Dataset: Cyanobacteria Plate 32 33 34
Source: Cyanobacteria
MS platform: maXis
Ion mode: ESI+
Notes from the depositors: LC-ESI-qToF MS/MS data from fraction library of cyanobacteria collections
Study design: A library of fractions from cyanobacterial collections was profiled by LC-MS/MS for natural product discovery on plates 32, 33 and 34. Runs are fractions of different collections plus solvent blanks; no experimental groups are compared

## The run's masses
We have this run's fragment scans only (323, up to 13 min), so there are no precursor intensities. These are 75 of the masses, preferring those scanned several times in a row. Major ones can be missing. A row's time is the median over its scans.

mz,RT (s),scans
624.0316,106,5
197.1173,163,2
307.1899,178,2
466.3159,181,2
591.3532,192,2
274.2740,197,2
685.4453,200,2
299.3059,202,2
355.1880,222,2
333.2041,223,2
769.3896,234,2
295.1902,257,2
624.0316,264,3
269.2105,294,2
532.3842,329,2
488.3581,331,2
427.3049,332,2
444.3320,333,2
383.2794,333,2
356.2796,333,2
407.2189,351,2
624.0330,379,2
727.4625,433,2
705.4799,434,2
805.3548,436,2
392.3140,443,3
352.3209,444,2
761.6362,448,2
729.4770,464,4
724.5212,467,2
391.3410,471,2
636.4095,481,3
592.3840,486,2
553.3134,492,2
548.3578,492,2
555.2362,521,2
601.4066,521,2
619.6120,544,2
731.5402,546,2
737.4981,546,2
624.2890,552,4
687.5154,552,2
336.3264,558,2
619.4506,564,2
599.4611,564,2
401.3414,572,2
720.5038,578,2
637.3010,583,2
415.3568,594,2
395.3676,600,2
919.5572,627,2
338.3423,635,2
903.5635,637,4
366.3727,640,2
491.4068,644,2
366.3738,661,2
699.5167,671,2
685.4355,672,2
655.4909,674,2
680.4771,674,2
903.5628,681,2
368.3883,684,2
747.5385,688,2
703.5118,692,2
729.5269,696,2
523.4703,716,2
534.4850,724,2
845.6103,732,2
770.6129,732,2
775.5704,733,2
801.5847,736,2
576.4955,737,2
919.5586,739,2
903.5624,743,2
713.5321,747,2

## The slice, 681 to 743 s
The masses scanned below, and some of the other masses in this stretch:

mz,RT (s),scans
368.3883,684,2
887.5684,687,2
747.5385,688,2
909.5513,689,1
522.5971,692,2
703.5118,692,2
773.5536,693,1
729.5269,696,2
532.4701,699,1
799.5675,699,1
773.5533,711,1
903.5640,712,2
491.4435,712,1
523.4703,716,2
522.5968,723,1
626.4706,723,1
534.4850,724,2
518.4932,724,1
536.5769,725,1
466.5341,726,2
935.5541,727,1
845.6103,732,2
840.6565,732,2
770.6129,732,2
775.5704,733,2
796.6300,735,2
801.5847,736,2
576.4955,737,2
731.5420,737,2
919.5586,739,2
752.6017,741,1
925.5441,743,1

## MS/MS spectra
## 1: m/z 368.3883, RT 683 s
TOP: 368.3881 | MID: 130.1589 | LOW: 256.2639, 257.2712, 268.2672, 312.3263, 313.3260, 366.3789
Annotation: Ion C24H50NO+, likely [M+H]+ of C24H49NO; structure open. (p = 0.97). Likely class: Fatty Acyls.
Chance of each structure for C24H49NO [M+H]+:
- N,N-dibutylhexadecanamide, CCCCCCCCCCCCCCCC(=O)N(CCCC)CCCC, p=0.29
- CCCCCCCCCCCCCCCC(=O)N(CC(C)C)CC(C)C (in silico), p=0.10
- not listed, p=0.61
Peaks:
- 130.1589: C8H20N+
- 256.2639: C16H34NO+
- 312.3263: C20H42NO+ (C4H8 lost)
- 368.3881: precursor

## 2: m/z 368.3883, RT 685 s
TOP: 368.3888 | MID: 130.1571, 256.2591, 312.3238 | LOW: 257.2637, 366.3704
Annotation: Composition C24H50NO+; not identified further. This scan alone may not settle the call.

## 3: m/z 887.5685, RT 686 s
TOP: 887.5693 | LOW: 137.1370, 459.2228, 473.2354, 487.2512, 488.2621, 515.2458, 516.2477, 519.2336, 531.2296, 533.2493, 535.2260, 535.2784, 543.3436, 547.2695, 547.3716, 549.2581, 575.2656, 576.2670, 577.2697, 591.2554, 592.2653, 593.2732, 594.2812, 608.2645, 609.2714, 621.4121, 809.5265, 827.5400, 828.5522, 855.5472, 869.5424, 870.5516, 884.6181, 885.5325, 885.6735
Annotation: Ion formula probably C55H75N4O6+. (p = 0.78). Likely class: Tetrapyrroles and derivatives. This scan alone may not settle the call.
Chance of each structure for C55H74N4O6 [M+H]+:
- Bacteriochlorophyll B, CC=C1c2cc3[nH]c4c(c3C)C(=O)C(C(=O)OC)c4c3nc(cc4[nH]c(cc(n2)C1C)c(C(C)=O)c4C)C(C)C3CCC(=O)OCC=C(C)CCCC(C)CCCC(C)CCCC(C)C, p=0.13
- C=Cc1c(=CO)c2cc3nc(c4c5nc(cc6[nH]c(cc1[nH]2)c(C)c6CC)=C(C)C5=C(O)C4C(=O)OC)C(CCC(=O)OCC=C(C)CCCC(C)CCCC(C)CCCC(C)C)C3C, p=0.04
- C=Cc1c2[nH]c(c1C)C=C1NC(=C3c4[nH]c(c(C)c4C(=O)C3C(=O)OC)C=c3[nH]c(c(C=O)c3CC)=C2)C(CCC(=O)OCC=C(C)CCCC(C)CCCC(C)CCCC(C)C)C1C, p=0.03
- not listed, p=0.80
Peaks:
- 459.2228: C23H31N4O6+
- 473.2354: C31H29N4O+
- 487.2512: C32H31N4O+
- 488.2621: C25H36N4O6+•
- 516.2477: C30H34N3O5+
- 519.2336: C29H33N3O6+•
- 531.2296: C34H31N2O4+
- 533.2493: C30H35N3O6+•
- 535.2260: C33H31N2O5+
- 535.2784: C31H39N2O6+
- 547.2695: C34H35N4O3+
- 549.2581: C34H35N3O4+•
- 575.2656: C35H35N4O4+
- 592.2653: C37H38NO6+
- 593.2732: C35H37N4O5+
- 594.2812: C37H40NO6+
- 608.2645: C35H36N4O6+•
- 609.2714: C35H37N4O6+
- 809.5265: C54H69N2O4+ (CH6N2O2 lost)
- 827.5400: C54H71N2O5+ (CH4N2O lost)
- 855.5472: C54H71N4O5+ (CH4O lost)
- 887.5693: precursor

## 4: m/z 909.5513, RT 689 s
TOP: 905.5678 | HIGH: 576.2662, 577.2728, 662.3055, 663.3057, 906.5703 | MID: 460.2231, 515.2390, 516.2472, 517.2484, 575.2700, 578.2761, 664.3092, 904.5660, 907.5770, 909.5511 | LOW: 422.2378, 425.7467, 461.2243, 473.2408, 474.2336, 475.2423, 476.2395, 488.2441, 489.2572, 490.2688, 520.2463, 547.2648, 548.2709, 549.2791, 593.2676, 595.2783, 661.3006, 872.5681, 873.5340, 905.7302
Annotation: Ion formula probably C55H74N4NaO6+. This ion alone may not settle the call. (p = 0.72).
Peaks:
- 488.2441: C30H34NO5+
- 548.2709: C29H39N3NaO6+
- 575.2700: C38H36N2NaO2+
- 576.2662: C39H37NaO3+•
- 578.2761: C37H37N3NaO2+
- 663.3057: C43H44NaO5+
- 909.5511: precursor

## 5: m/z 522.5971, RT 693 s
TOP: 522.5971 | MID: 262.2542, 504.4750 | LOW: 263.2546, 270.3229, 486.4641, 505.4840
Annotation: Composition C36H76N+; not identified further.

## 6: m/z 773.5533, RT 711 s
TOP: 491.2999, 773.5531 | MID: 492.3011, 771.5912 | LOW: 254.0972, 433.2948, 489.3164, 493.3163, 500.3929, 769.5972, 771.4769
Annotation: Ion formula probably C44H78NaO9+. (p = 0.68).
Peaks:
- 489.3164: C27H46NaO6+
- 773.5531: precursor

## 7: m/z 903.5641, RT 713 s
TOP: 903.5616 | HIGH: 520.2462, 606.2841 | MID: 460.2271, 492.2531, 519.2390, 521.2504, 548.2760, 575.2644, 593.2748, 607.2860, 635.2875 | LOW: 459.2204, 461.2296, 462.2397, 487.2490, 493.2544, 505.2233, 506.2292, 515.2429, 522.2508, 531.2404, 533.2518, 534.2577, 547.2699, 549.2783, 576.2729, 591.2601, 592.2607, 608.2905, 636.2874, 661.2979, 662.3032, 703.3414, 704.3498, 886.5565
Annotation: Ion C55H75N4O7+, likely [M+H]+ of C55H74N4O7; structure open. (p = 0.73). Likely class: Tetrapyrroles and derivatives. This scan alone may not settle the call.
Chance of each structure for C55H74N4O7 [M+H]+:
- C=Cc1c(C)c2cc3nc(c4c5nc(cc6[nH]c(cc1[nH]2)c(C)c6CC)C(C)=C5C(=O)OC4(O)C(=O)OC)C(CCC(=O)OCC=C(C)CCCC(C)CCCC(C)CCCC(C)C)C3C, p=0.38
- not listed, p=0.62
Peaks:
- 460.2271: C32H30NO2+
- 492.2531: C33H34NO3+
- 575.2644: C35H35N4O4+
- 591.2601: C35H35N4O5+
- 593.2748: C35H37N4O5+
- 606.2841: C38H40NO6+
- 635.2875: C37H39N4O6+
- 661.2979: C39H41N4O6+
- 703.3414: C43H47N2O7+
- 903.5616: precursor

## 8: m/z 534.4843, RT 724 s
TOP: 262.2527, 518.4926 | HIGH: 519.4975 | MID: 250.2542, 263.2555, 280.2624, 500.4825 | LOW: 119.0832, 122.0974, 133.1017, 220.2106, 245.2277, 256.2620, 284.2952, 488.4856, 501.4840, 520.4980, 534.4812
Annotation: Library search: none. No formula scored well. Fragments with one fitting formula: 133.1017 C10H13+, 122.0974 C8H12N+.

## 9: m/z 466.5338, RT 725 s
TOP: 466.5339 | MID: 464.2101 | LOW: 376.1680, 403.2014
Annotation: Ion formula probably C32H68N+. This scan alone may not settle the call.

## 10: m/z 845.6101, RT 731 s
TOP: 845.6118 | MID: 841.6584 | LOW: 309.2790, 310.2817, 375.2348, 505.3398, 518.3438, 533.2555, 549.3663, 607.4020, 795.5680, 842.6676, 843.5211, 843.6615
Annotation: Ion formula probably C48H86NaO10+. This ion alone may not settle the call.

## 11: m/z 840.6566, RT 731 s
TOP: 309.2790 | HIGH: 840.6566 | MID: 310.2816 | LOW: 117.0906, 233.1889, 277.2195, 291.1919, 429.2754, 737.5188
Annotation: Ion C48H90NO10+, likely [M+NH4]+ of C48H86O10; structure open. (p = 0.75).
Chance of each structure for C48H86O10 [M+NH4]+:
- CCCCCCCCC=CCCCCCCCC(=O)OCCOCCOCCOCCOCCOCCOCCOCCOc1ccc(CCCCCCCC)cc1 (in silico), p=0.22
- not listed, p=0.78
Peaks:
- 117.0906: C6H13O2+
- 233.1889: C16H25O+
- 309.2790: C20H37O2+
- 840.6566: precursor

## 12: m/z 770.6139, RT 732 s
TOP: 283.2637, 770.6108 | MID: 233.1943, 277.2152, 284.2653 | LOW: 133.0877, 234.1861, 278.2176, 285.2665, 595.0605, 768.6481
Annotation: Tentatively CCCCCCCCCCCCCCCC(=O)OCCOCCOCCOCCOCCOCCOCCOc1ccc(CCCCCCCC)cc1 or a related isomer (C44H80O9, [M+NH4]+). (p = 0.52).
Chance of each structure for C44H80O9 [M+NH4]+:
- CCCCCCCCCCCCCCCC(=O)OCCOCCOCCOCCOCCOCCOCCOc1ccc(CCCCCCCC)cc1, p=0.42
- CCCCCCCCCCCCCCCC(=O)OCCOCCOCCOCCOCCOCCOCCOc1ccc(C(C)(C)CC(C)(C)C)cc1 (in silico), p=0.03
- not listed, p=0.55
Peaks:
- 234.1861: C15H24NO+
- 277.2152: C18H29O2+
- 283.2637: C18H35O2+
- 770.6108: precursor

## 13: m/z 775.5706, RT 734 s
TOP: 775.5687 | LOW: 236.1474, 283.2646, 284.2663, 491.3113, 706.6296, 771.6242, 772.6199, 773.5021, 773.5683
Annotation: Elutes with scan 12, and the two masses fit one molecule, C44H80O9, as [M+NH4]+ there and [M+Na]+ here. So this ion is probably C44H80NaO9+.

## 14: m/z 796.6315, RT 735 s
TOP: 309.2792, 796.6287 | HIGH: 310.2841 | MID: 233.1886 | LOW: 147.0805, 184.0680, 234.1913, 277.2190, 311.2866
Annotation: Ion C46H86NO9+, likely [M+NH4]+ of C46H82O9; structure open. (p = 0.78).
Chance of each structure for C46H82O9 [M+NH4]+:
- CCCCCCCCC=CCCCCCCCC(=O)OCCOCCOCCOCCOCCOCCOCCOc1ccc(CCCCCCCC)cc1 (in silico), p=0.22
- not listed, p=0.78
Peaks:
- 147.0805: C10H11O+
- 233.1886: C16H25O+
- 309.2792: C20H37O2+
- 796.6287: precursor

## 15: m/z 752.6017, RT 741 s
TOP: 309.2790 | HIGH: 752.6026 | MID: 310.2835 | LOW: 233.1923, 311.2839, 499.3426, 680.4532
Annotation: Ion C44H82NO8+, likely [M+NH4]+ of C44H78O8; structure open. (p = 0.92). Likely class: Benzene and substituted derivatives.
Chance of each structure for C44H78O8 [M+NH4]+:
- CCCCCCCCC=CCCCCCCCC(=O)OCCOCCOCCOCCOCCOCCOc1ccc(CCCCCCCC)cc1 (in silico), p=0.20
- not listed, p=0.80
Peaks:
- 309.2790: C20H37O2+
- 752.6026: precursor

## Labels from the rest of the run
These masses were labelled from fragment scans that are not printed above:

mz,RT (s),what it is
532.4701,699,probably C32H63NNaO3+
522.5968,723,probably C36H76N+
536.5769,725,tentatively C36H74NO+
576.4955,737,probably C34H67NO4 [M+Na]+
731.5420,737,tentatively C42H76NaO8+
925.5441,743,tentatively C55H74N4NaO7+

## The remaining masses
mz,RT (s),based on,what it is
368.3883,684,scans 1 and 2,probably C24H49NO [M+H]+
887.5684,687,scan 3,tentatively C55H75N4O6+
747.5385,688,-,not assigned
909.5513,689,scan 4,tentatively C55H74N4NaO6+
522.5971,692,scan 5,probably C36H76N+
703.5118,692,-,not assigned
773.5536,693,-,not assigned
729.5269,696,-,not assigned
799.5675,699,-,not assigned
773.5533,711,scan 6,tentatively C44H78NaO9+
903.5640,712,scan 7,probably C55H74N4O7 [M+H]+
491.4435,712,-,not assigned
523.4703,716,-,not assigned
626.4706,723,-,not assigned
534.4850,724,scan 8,not assigned
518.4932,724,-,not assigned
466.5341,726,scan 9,tentatively C32H68N+
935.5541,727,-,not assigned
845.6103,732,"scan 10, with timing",probably [M+Na]+ of the molecule that gives 840.6565 (C48H86O10)
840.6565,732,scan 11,probably C48H86O10 [M+NH4]+
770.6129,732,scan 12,"tentatively CCCCCCCCCCCCCCCC(=O)OCCOCCOCCOCCOCCOCCOCCOc1ccc(CCCCCCCC)cc1 or an isomer, C44H80O9 [M+NH4]+, usually a lab contaminant"
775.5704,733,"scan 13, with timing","probably [M+Na]+ of the molecule that gives 770.6129 (C44H80O9), usually a lab contaminant"
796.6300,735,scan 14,probably C46H82O9 [M+NH4]+
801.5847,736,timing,probably [M+Na]+ of the molecule that gives 796.6300 (C46H82O9)
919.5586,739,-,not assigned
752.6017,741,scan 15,probably C44H78O8 [M+NH4]+

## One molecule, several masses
- At 732 s, 2 masses probably come from one molecule, C48H86O10: 840.6565 [M+NH4]+ and 845.6103 [M+Na]+.
- At 732 s, 2 masses probably come from one molecule, tentatively CCCCCCCCCCCCCCCC(=O)OCCOCCOCCOCCOCCOCCOCCOc1ccc(CCCCCCCC)cc1 or an isomer (C44H80O9), usually a lab contaminant: 770.6129 [M+NH4]+ and 775.5704 [M+Na]+.
- At 735 s, 2 masses probably come from one molecule, C46H82O9: 796.6300 [M+NH4]+ and 801.5847 [M+Na]+.